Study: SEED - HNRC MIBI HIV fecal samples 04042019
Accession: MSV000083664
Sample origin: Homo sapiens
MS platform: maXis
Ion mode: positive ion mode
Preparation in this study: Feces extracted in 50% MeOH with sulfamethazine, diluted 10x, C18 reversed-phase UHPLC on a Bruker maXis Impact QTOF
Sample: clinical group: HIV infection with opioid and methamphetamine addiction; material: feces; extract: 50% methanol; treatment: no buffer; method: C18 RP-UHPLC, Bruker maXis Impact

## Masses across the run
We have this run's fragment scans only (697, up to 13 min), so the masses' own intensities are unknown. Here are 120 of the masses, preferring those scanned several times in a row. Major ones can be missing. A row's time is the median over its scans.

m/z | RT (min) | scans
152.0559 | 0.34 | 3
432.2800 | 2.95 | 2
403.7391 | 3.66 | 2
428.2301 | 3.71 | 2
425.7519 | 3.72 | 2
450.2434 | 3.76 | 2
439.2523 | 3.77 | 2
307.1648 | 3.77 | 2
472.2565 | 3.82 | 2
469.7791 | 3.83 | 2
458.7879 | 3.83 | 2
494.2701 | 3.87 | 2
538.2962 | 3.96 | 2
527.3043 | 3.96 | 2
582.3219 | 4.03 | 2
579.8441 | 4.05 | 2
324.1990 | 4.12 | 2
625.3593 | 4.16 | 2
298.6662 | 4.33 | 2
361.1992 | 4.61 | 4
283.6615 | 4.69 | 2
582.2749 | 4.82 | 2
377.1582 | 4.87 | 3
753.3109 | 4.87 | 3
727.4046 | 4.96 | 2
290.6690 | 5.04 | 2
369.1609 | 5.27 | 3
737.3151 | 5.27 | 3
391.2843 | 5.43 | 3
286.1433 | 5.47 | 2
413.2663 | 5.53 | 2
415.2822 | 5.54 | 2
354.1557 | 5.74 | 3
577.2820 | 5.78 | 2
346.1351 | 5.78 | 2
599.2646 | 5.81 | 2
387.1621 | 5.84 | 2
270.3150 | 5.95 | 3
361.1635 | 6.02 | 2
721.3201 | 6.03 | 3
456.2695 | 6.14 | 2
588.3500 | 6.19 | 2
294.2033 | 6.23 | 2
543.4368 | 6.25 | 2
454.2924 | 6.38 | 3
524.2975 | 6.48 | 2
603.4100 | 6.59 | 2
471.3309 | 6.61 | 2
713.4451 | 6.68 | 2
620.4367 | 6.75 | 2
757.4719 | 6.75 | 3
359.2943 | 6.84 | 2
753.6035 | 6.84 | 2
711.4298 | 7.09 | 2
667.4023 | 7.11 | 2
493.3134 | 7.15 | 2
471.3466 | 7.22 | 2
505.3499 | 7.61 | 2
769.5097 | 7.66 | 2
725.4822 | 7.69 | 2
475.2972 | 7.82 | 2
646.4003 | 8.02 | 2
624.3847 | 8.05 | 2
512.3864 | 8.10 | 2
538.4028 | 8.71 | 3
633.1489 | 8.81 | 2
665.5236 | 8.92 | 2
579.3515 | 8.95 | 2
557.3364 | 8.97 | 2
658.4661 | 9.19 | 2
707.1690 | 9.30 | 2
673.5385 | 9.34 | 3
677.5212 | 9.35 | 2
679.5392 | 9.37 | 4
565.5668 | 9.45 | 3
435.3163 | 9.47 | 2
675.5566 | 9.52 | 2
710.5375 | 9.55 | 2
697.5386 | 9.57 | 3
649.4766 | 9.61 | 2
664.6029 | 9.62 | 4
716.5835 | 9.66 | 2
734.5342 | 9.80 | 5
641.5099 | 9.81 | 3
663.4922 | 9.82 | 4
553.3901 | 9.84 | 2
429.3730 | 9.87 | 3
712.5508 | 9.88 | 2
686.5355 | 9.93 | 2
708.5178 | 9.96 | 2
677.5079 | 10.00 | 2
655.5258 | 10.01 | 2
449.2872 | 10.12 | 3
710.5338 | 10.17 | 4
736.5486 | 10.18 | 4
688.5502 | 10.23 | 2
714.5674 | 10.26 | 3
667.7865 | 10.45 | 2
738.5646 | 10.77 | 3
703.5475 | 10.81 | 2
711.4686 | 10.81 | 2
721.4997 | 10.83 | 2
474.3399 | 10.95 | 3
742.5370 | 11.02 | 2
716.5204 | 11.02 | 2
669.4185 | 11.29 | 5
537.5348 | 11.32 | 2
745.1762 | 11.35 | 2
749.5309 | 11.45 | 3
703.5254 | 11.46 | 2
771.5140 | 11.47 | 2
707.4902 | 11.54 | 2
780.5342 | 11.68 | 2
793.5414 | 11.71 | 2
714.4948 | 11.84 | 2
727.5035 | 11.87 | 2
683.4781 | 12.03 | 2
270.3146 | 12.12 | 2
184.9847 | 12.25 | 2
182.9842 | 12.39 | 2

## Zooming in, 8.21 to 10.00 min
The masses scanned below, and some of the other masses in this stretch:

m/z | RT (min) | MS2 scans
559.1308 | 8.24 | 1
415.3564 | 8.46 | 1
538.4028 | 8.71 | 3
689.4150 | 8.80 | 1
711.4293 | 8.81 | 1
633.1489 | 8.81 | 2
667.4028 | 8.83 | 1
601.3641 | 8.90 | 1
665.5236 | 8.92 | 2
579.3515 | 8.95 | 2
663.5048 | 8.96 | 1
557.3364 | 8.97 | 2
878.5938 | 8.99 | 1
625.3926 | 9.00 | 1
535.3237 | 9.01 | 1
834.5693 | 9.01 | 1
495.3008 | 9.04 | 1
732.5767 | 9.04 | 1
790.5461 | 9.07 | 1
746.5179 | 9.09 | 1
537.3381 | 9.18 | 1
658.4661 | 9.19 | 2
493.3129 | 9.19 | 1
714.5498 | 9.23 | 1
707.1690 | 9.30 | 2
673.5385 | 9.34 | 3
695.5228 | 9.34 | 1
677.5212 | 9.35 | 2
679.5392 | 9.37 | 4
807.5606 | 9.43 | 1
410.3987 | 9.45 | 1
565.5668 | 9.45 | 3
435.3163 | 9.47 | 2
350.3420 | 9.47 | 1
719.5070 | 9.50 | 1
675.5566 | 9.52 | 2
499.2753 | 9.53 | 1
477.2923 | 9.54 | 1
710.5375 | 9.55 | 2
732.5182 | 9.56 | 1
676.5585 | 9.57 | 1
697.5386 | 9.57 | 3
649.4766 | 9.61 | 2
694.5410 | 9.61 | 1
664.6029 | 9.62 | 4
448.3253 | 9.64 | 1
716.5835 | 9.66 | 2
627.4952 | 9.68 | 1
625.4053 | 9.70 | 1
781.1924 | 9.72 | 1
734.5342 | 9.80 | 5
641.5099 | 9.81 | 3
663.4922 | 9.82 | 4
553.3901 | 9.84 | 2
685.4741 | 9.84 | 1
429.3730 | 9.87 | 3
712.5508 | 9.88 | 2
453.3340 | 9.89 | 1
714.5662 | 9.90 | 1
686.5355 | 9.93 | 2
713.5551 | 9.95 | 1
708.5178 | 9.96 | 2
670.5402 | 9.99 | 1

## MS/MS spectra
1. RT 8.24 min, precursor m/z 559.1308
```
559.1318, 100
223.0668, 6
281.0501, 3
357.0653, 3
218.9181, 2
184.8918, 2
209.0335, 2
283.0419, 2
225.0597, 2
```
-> Reads as siloxane background ion. A better scan would help confirm this. Confidence 0.93.

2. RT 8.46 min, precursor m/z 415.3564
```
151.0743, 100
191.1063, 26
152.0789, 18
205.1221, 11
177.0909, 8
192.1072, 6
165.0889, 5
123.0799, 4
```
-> Ion C28H47O2+, likely [M+H]+ of C28H46O2; structure open. Confidence 0.70.
Peak assignments:
- 123.0799 C8H11O+
- 151.0743 C9H11O2+
- 177.0909 C11H13O2+
- 191.1063 C12H15O2+
- 205.1221 C13H17O2+
Structure candidates for C28H46O2 [M+H]+, most likely first:
- CC(C)=CCCC(C)CCCC(C)CCCC1(C)CCc2cc(O)c(C)c(C)c2O1 (28%)
- CC(C)=CCCC(C)CCCC(C)CCCC1(C)CCc2c(C)c(O)cc(C)c2O1 (13%)
- other (59%)

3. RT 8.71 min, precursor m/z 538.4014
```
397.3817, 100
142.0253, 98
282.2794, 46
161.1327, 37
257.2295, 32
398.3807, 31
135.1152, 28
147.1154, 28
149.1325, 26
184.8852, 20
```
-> Best ion formula, uncertain: C31H57NO4P+. Confidence 0.76. Likely class: Steroids and steroid derivatives.
Peak assignments:
- 135.1152 C10H15+
- 142.0253 C2H9NO4P+
- 147.1154 C11H15+
- 149.1325 C11H17+
- 282.2794 C18H36NO+
- 397.3817 C29H49+

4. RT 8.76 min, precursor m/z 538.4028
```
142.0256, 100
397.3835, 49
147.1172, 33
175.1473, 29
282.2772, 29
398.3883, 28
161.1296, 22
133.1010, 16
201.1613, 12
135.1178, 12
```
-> Ion C31H57NO4P+, likely [M+H]+ of C31H56NO4P; structure open. Confidence 0.72.
Peak assignments:
- 133.1010 C10H13+
- 142.0256 C2H9NO4P+
- 175.1473 C13H19+
- 282.2772 C18H36NO+

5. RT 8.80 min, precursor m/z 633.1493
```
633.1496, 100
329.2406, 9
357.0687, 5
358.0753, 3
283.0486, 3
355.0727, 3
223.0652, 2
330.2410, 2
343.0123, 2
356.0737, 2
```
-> Reads as siloxane background ion. A better scan would help confirm this. Confidence 0.93.

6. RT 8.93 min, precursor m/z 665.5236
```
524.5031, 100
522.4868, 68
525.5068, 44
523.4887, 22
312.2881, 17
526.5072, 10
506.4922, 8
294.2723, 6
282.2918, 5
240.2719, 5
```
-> A weak lead: PE-Cer 33:0;O3, C35H73N2O7P, [M+H]+. Confidence 0.57.
Peak assignments:
- 312.2881 C19H38NO2+
- 506.4922 C33H64NO2+
- 522.4868 C33H64NO3+
- 524.5031 C33H66NO3+

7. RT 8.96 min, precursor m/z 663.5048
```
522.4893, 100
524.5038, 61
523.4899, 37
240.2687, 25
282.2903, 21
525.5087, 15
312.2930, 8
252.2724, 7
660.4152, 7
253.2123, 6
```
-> Probably PE-Cer 33:1;O3, C35H71N2O7P, as [M+H]+. Confidence 0.73.
Peak assignments:
- 240.2687 C16H34N+
- 524.5038 C33H66NO3+

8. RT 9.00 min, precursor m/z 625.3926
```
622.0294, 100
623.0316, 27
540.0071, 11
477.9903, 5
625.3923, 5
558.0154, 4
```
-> Best ion formula, uncertain: C34H57O10+. The call may need more than this one scan. Some main peaks are unassigned, so the spectrum may be mixed.

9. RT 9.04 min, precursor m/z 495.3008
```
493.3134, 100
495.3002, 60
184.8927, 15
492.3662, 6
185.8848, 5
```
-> Best ion formula, uncertain: C33H39N2O2+. Some main peaks are unassigned, so the spectrum may be mixed.

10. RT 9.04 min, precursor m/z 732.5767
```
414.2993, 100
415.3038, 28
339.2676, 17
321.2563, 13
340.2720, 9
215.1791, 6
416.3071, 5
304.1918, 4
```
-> Ion C44H78NO7+, likely [M+H]+ of C44H77NO7; structure open. Confidence 0.86.
Peak assignments:
- 215.1791 C16H23+
- 321.2563 C24H33+
- 339.2676 C24H35O+
- 414.2993 C26H40NO3+
Structure candidates for C44H77NO7 [M+H]+, most likely first:
- CCCCCCC(O)CCCCCCCCCCC(=O)OC1CCC2(C)C(CCC3C2CC(O)C2(C)C(C(C)CCC(=O)NCC(=O)O)CCC32)C1 (in silico) (16%)
- other (84%)

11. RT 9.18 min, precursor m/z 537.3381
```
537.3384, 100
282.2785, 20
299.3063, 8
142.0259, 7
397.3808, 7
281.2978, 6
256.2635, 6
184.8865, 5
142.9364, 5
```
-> Best ion formula, uncertain: C28H50NaO8+. Another ion of the same compound would help confirm this.

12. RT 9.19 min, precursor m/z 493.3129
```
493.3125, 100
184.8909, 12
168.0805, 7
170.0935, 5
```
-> The ion is C26H46NaO7+. Another ion of the same compound would help confirm this.

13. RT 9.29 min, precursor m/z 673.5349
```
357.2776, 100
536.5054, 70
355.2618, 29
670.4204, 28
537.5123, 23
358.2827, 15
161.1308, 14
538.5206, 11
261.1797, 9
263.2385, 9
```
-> Best ion formula, uncertain: C42H73O6+. A better scan would help confirm this.

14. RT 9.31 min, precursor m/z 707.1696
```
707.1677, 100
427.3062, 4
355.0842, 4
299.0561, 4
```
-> Reads as siloxane background ion. A better scan would help confirm this. Confidence 0.93.

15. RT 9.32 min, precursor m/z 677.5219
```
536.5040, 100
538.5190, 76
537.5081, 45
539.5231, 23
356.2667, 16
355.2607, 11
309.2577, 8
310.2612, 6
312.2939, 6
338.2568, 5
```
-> A weak lead: PE-Cer 34:1;O3, C36H73N2O7P, [M+H]+. Confidence 0.60.
Peak assignments:
- 309.2577 C23H33+
- 538.5190 C34H68NO3+

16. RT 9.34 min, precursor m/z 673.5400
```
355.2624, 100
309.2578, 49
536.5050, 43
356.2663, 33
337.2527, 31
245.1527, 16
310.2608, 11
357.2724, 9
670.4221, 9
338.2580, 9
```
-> Ion C42H73O6+, likely [M+H]+ of C42H72O6; structure open. Confidence 0.94. Likely class: Steroids and steroid derivatives.
Peak assignments:
- 245.1527 C16H21O2+
- 309.2578 C23H33+
- 337.2527 C24H33O+
- 355.2624 C24H35O2+
Structure candidates for C42H72O6 [M+H]+, most likely first:
- CCCCCCC(O)CCCCCCCCCCC(=O)OC1CCC2(C)C(CCC3C2CC(=O)C2(C)C(C(C)CCC(=O)O)CCC32)C1 (in silico) (9%)
- CCCCCCCCC=CCCCCCCCC(=O)OC1CCC2(C)C(C1)CC(O)C1C2CC(O)C2(C)C(C(C)CCC(=O)O)CCC12 (7%)
- other (84%)

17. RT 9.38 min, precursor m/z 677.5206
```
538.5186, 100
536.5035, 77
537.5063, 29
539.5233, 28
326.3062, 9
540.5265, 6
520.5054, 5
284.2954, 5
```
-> A weak lead: PE-Cer 34:1;O3, C36H73N2O7P, [M+H]+. Confidence 0.61.
Peak assignments:
- 520.5054 C34H66NO2+
- 536.5035 C34H66NO3+
- 538.5186 C34H68NO3+

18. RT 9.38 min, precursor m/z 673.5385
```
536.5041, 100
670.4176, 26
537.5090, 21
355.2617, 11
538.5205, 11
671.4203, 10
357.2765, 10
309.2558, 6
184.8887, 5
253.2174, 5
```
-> The ion is C42H73O6+. A better scan would help confirm this.

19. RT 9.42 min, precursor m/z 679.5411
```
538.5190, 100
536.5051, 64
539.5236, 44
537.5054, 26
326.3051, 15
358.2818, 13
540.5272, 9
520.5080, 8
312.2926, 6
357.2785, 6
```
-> Lipid PE-Cer 34:0;O3 (C36H75N2O7P, [M+H]+); chains and positions are not fixed. Confidence 0.96.
Peak assignments:
- 326.3051 C20H40NO2+
- 357.2785 C24H37O2+
- 520.5080 C34H66NO2+
- 538.5190 C34H68NO3+

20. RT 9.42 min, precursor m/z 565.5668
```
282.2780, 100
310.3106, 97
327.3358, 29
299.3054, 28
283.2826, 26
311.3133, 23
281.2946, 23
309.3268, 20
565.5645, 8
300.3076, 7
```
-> [M+H]+ of C36H72N2O2; probably N-[2-(hexadecanoylamino)ethyl]octadecanamide, CCCCCCCCCCCCCCCCCC(=O)NCCNC(=O)CCCCCCCCCCCCCCC or a near isomer. Confidence 0.73. Likely class: Fatty Acyls.
Peak assignments:
- 281.2946 C18H37N2+
- 282.2780 C18H36NO+
- 299.3054 C18H39N2O+
- 310.3106 C20H40NO+
- 327.3358 C20H43N2O+
- 565.5645 precursor

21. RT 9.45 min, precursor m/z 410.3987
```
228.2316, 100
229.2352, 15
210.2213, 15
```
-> The ion is C26H52NO2+. Confidence 0.97.
Peak assignments:
- 210.2213 C14H28N+
- 228.2316 C14H30NO+

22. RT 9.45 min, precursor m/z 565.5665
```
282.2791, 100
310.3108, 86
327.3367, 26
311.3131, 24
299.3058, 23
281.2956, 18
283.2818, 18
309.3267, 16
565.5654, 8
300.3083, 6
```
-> [M+H]+ of C36H72N2O2; probably N-[2-(hexadecanoylamino)ethyl]octadecanamide, CCCCCCCCCCCCCCCCCC(=O)NCCNC(=O)CCCCCCCCCCCCCCC or a near isomer. Confidence 0.73. Likely class: Fatty Acyls.
Peak assignments:
- 282.2791 C18H36NO+
- 299.3058 C18H39N2O+
- 309.3267 C20H41N2+
- 310.3108 C20H40NO+
- 327.3367 C20H43N2O+
- 565.5654 precursor

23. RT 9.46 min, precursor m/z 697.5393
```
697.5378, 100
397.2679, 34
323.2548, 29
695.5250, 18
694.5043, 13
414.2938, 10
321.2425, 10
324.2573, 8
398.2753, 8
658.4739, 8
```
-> Best ion formula, uncertain: C44H73O6+. A better scan would help confirm this.

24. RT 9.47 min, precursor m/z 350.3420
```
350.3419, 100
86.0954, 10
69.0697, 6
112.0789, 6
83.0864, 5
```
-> The ion is C23H44NO+. Confidence 0.96.
Peak assignments:
- 69.0697 C5H9+
- 86.0954 C5H12N+
- 350.3419 precursor

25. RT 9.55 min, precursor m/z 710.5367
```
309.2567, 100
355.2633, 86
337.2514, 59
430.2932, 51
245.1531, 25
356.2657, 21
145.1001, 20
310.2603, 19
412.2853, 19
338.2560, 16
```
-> Ion C44H72NO6+, likely [M+H]+ of C44H71NO6; structure open. Confidence 0.96.
Peak assignments:
- 145.1001 C11H13+
- 245.1531 C16H21O2+
- 309.2567 C23H33+
- 337.2514 C24H33O+
- 355.2633 C24H35O2+
- 430.2932 C26H40NO4+
Structure candidates for C44H71NO6 [M+H]+, most likely first:
- CCCCCC=CCC=CCCCCCCCC(=O)OC1CCC2(C)C(CCC3C2CC(=O)C2(C)C(C(C)CCC(=O)NCC(=O)O)CCC32)C1 (in silico) (21%)
- other (79%)

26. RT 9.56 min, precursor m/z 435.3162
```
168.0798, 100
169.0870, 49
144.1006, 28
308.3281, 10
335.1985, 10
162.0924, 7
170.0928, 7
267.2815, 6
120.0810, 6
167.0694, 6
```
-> Small ions: 120.0810 C8H10N+. No confident formula. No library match.

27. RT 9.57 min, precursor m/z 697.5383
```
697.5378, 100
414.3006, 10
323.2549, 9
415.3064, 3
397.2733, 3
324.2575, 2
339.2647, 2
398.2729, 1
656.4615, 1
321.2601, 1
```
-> Best ion formula, uncertain: C42H74NaO6+.

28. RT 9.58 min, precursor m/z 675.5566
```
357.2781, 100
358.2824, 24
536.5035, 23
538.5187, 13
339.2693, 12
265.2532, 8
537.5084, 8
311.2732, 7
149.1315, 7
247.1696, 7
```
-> Ion C42H75O6+, likely [M+H]+ of C42H74O6; structure open. A better scan would help confirm this. Confidence 0.82.
Peak assignments:
- 149.1315 C11H17+
- 311.2732 C23H35+
- 357.2781 C24H37O2+
Structure candidates for C42H74O6 [M+H]+, most likely first:
- CCCCCCC(O)CCCCCCCCCCC(=O)OC1CCC2(C)C(CCC3C2CC(O)C2(C)C(C(C)CCC(=O)O)CCC32)C1 (in silico) (7%)
- CCCCCCC(O)CCCCCCCCCCC(=O)OC1CCC2(C)C(C1)CC(O)C1C2CCC2(C)C(C(C)CCC(=O)O)CCC12 (in silico) (5%)
- other (88%)

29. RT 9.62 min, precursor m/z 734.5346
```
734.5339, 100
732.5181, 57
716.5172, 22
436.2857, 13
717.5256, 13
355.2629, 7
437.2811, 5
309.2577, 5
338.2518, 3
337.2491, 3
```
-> Best ion formula, uncertain: C44H73NNaO6+. A better scan would help confirm this.

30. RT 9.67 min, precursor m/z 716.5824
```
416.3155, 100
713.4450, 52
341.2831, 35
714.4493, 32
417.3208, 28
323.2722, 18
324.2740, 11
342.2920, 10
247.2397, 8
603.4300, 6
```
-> Best ion formula, uncertain: C44H78NO6+. Confidence 0.64.
Peak assignments:
- 247.2397 C18H31+
- 323.2722 C24H35+
- 341.2831 C24H37O+
- 342.2920 C24H38O+•
- 416.3155 C26H42NO3+
Structure candidates for C44H77NO6 [M+H]+, most likely first:
- CCCCCCC(O)CCCCCCCCCCC(=O)OC1CCC2(C)C(CCC3C2CCC2(C)C(C(C)CCC(=O)NCC(=O)O)CCC32)C1 (in silico) (18%)
- other (82%)

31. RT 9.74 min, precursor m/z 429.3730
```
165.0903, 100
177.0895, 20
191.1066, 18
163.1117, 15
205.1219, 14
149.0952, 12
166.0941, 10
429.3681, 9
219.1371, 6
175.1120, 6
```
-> Ion C29H49O2+, likely [M+H]+ of C29H48O2; structure open. Confidence 0.72. Likely class: Prenol lipids.
Peak assignments:
- 149.0952 C10H13O+
- 163.1117 C11H15O+
- 165.0903 C10H13O2+
- 177.0895 C11H13O2+
- 191.1066 C12H15O2+
- 205.1219 C13H17O2+
- 219.1371 C14H19O2+
- 429.3681 precursor

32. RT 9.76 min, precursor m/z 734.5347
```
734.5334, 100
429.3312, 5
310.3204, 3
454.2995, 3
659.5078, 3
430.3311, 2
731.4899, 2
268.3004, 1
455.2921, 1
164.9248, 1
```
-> Ion C44H73NNaO6+, likely [M+Na]+ of C44H73NO6; structure open. Confidence 0.83. Likely class: Steroids and steroid derivatives. A better scan would help confirm this.
Peak assignments:
- 429.3312 C26H46NaO3+
- 430.3311 C27H44NO3+
- 734.5334 precursor
Structure candidates for C44H73NO6 [M+Na]+, most likely first:
- CCCCCC=CCC=CCCCCCCCC(=O)OC1CCC2(C)C(CCC3C2CC(O)C2(C)C(C(C)CCC(=O)NCC(=O)O)CCC32)C1 (39%)
- CCCCCC=CCC=CCCCCCCCC(=O)OC1CCC2(C)C(C1)CC(O)C1C2CCC2(C)C(C(C)CCC(=O)NCC(=O)O)CCC12 (in silico) (5%)
- other (56%)

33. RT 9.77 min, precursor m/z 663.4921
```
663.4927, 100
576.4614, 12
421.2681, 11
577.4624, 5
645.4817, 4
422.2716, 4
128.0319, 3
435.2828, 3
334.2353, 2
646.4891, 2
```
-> [M+Na]+ of C36H68N2O7; a weak lead is Topostin D (D640), CCCCCCCCCCCCCC(CC(=O)NCC(=O)NC(CO)C(=O)O)OC(=O)CCCCCCCCCCCC(C)C or something close to it. Confidence 0.53.
Peak assignments:
- 128.0319 C3H7NNaO3+
- 435.2828 C22H40N2NaO5+
- 576.4614 C35H62NO5+
- 645.4817 C36H66N2NaO6+ (loss of H2O)
- 646.4891 C36H67N2NaO6+•
- 663.4927 precursor

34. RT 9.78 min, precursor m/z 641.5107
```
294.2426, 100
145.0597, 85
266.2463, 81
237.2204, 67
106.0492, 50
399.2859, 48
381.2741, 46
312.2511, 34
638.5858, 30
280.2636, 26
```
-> Comes out with scan 33, and together they fit one molecule, C36H68N2O7, as [M+Na]+ there and [M+H]+ here. So this ion is probably C36H69N2O7+.
Peak assignments:
- 106.0492 C3H8NO3+
- 145.0597 C5H9N2O3+
- 237.2204 C16H29O+
- 266.2463 C17H32NO+
- 280.2636 C18H34NO+
- 294.2426 C18H32NO2+
- 312.2511 C18H34NO3+
- 381.2741 C21H37N2O4+
Structure candidates for C36H68N2O7 [M+H]+, most likely first:
- Topostin D (D640), CCCCCCCCCCCCCC(CC(=O)NCC(=O)NC(CO)C(=O)O)OC(=O)CCCCCCCCCCCC(C)C (21%)
- CC(C)CCCCCCCCCCCC(=O)OC(CCCCCCCCCCC(C)C)CC(=O)NCC(=O)NC(CO)C(=O)O (20%)
- NAGlySer 15:0/16:0, CCCCCCCCCCCCCCC(=O)OC(CCCCCCCC)CCCCCCC(=O)NCC(=O)NC(CO)C(=O)O (13%)
- other (46%)

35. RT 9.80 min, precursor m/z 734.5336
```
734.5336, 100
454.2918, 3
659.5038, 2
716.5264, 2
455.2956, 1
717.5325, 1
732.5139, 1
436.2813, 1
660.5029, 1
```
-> Ion C44H73NNaO6+, likely [M+Na]+ of C44H73NO6; structure open. Confidence 0.89.
Peak assignments:
- 659.5038 C44H67O4+
- 660.5029 C42H69NaO4+•
- 734.5336 precursor
Structure candidates for C44H73NO6 [M+Na]+, most likely first:
- CCCCCC=CCC=CCCCCCCCC(=O)OC1CCC2(C)C(CCC3C2CC(O)C2(C)C(C(C)CCC(=O)NCC(=O)O)CCC32)C1 (48%)
- CCCCCC=CCC=CCCCCCCCC(=O)OC1CCC2(C)C(C1)CC(O)C1C2CCC2(C)C(C(C)CCC(=O)NCC(=O)O)CCC12 (in silico) (7%)
- other (45%)

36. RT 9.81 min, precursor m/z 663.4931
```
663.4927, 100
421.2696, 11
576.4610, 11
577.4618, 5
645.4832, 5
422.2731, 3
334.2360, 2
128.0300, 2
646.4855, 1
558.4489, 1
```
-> The ion is C36H68N2NaO7+.

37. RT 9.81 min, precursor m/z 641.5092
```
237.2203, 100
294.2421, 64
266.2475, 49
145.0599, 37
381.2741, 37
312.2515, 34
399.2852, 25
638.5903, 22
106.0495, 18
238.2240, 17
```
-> Elutes with scan 33, and the two masses fit one molecule, C36H68N2O7, as [M+Na]+ there and [M+H]+ here. That would make the ion C36H69N2O7+.
Peak assignments:
- 106.0495 C3H8NO3+
- 145.0599 C5H9N2O3+
- 237.2203 C16H29O+
- 266.2475 C17H32NO+
- 294.2421 C18H32NO2+
- 312.2515 C18H34NO3+
- 381.2741 C21H37N2O4+
- 399.2852 C21H39N2O5+
Structure candidates for C36H68N2O7 [M+H]+, most likely first:
- Topostin D (D640), CCCCCCCCCCCCCC(CC(=O)NCC(=O)NC(CO)C(=O)O)OC(=O)CCCCCCCCCCCC(C)C (21%)
- CC(C)CCCCCCCCCCCC(=O)OC(CCCCCCCCCCC(C)C)CC(=O)NCC(=O)NC(CO)C(=O)O (20%)
- NAGlySer 15:0/16:0, CCCCCCCCCCCCCCC(=O)OC(CCCCCCCC)CCCCCCC(=O)NCC(=O)NC(CO)C(=O)O (13%)
- other (46%)

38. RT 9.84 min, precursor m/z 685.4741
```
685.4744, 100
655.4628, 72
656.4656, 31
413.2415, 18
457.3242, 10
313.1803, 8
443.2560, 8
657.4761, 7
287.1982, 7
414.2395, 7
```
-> Comes out with scan 33, and the two masses fit one molecule, C36H68N2O7, as [M+Na]+ there and [M+2Na-H]+ here. Going by this scan only: Neutral losses: CO to 657.4761, CH2O to 655.4628. No confident formula. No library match.

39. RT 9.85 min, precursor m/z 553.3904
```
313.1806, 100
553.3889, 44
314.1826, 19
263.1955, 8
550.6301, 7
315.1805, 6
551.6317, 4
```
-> Ion C30H58NaO5S+, likely [M+Na]+ of C30H58O5S; structure open. Confidence 0.71.
Peak assignments:
- 263.1955 C15H28NaO2+
- 553.3889 precursor
Structure candidates for C30H58O5S [M+Na]+, most likely first:
- Didodecyl 3,3'-sulphinylbispropionate, CCCCCCCCCCCCOC(=O)CC[S+]([O-])CCC(=O)OCCCCCCCCCCCC (37%)
- other (63%)

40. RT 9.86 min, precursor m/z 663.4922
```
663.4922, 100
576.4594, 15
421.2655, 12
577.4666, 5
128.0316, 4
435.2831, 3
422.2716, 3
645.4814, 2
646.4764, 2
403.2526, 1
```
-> [M+Na]+ of C36H68N2O7; a weak lead is Topostin D (D640), CCCCCCCCCCCCCC(CC(=O)NCC(=O)NC(CO)C(=O)O)OC(=O)CCCCCCCCCCCC(C)C or something close to it. Confidence 0.52. Likely class: Carboxylic acids and derivatives.
Peak assignments:
- 128.0316 C3H7NNaO3+
- 421.2655 C21H38N2NaO5+
- 435.2831 C22H40N2NaO5+
- 645.4814 C36H66N2NaO6+ (loss of H2O)
- 663.4922 precursor

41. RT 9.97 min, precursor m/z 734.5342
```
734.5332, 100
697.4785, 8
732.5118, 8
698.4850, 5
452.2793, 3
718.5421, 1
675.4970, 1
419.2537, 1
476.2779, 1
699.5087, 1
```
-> Best ion formula, uncertain: C44H73NNaO6+. A better scan would help confirm this.

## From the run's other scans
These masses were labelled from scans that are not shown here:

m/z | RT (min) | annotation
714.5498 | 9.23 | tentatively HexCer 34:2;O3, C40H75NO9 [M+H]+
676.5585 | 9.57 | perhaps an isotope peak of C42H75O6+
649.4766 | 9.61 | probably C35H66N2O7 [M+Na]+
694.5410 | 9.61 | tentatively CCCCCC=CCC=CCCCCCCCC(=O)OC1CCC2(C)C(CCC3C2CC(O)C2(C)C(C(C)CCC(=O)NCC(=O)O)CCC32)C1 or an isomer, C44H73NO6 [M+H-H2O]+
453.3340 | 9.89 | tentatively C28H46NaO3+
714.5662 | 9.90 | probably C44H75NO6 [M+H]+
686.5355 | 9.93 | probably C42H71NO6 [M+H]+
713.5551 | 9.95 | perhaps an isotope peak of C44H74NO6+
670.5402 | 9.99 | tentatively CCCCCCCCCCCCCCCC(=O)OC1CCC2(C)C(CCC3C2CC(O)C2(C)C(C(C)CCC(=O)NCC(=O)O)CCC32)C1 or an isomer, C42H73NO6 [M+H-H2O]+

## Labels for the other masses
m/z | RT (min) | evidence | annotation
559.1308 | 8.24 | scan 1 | probably a siloxane background ion
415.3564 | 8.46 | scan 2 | probably C28H46O2 [M+H]+
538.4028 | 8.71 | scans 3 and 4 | probably C31H56NO4P [M+H]+
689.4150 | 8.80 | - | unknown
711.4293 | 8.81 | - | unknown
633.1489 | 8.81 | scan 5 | probably a siloxane background ion
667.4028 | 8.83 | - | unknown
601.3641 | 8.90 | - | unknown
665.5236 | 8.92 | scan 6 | tentatively PE-Cer 33:0;O3, C35H73N2O7P [M+H]+
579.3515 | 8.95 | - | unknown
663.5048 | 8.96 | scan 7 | likely PE-Cer 33:1;O3, C35H71N2O7P [M+H]+
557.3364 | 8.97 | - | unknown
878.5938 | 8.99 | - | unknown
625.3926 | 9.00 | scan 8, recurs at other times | tentatively C34H57O10+ (the spectrum may be mixed) (perhaps background, or a peak's tail)
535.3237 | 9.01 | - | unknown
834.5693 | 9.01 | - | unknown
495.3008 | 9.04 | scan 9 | tentatively C33H39N2O2+ (the spectrum may be mixed)
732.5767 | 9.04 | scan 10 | probably C44H77NO7 [M+H]+
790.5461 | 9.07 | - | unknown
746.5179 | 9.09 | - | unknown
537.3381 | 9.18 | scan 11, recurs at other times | tentatively C28H50NaO8+ (perhaps background, or a peak's tail)
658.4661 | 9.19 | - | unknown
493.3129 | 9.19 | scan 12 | probably C26H46NaO7+
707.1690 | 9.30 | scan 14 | probably a siloxane background ion
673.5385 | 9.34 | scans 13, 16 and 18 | probably C42H72O6 [M+H]+
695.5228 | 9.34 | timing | probably [M+Na]+ of the molecule that gives 673.5385 (C42H72O6)
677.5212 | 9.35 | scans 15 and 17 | tentatively PE-Cer 34:1;O3, C36H73N2O7P [M+H]+
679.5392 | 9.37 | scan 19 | PE-Cer 34:0;O3, C36H75N2O7P [M+H]+
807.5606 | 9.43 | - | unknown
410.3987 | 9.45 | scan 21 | C26H52NO2+
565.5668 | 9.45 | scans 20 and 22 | likely N-[2-(hexadecanoylamino)ethyl]octadecanamide or an isomer, C36H72N2O2 [M+H]+, usually a lab contaminant
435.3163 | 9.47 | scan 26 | unknown
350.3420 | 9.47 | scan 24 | C23H44NO+
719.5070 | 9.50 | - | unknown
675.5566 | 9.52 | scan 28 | probably C42H74O6 [M+H]+
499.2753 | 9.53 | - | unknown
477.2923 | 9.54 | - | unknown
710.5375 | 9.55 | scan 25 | probably C44H71NO6 [M+H]+
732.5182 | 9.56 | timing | probably [M+Na]+ of the molecule that gives 710.5375 (C44H71NO6)
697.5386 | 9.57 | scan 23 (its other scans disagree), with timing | tentatively C44H73O6+, though it may just be [M+Na]+ of the molecule that gives 675.5566 (C42H74O6)
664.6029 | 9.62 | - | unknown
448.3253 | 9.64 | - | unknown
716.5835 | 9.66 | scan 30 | tentatively C44H78NO6+
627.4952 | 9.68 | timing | probably [M+H]+ of the molecule that gives 649.4766 (C35H66N2O7)
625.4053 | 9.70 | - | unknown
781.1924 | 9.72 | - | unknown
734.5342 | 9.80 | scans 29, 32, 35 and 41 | probably C44H73NO6 [M+Na]+
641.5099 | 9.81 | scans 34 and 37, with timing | probably [M+H]+ of the molecule that gives 663.4922 (tentatively Topostin D (D640) or an isomer)
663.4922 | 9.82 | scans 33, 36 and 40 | tentatively Topostin D (D640) or an isomer, C36H68N2O7 [M+Na]+
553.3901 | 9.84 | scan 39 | probably C30H58O5S [M+Na]+
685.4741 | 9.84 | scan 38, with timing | probably [M+2Na-H]+ of the molecule that gives 663.4922 (tentatively Topostin D (D640) or an isomer)
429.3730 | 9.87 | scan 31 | probably C29H48O2 [M+H]+
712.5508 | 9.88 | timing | probably [M+H]+ of the molecule that gives 734.5342 (C44H73NO6)
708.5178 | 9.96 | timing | probably [M+Na]+ of the molecule that gives 686.5355 (C42H71NO6)

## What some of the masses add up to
- At 9.34 min, 2 masses probably come from one molecule, C42H72O6: 673.5385 [M+H]+ and 695.5228 [M+Na]+.
- At 9.55 min, 2 masses probably come from one molecule, C44H71NO6: 710.5375 [M+H]+ and 732.5182 [M+Na]+.
- At 9.61 min, 2 masses probably come from one molecule, C35H66N2O7: 649.4766 [M+Na]+ and 627.4952 [M+H]+.
- At 9.80 min, 2 masses probably come from one molecule, C44H73NO6: 734.5342 [M+Na]+ and 712.5508 [M+H]+.
- At 9.82 min, 3 masses probably come from one molecule, tentatively Topostin D (D640) or an isomer (C36H68N2O7): 663.4922 [M+Na]+, 641.5099 [M+H]+ and 685.4741 [M+2Na-H]+.
- At 9.93 min, 2 masses probably come from one molecule, C42H71NO6: 686.5355 [M+H]+ and 708.5178 [M+Na]+.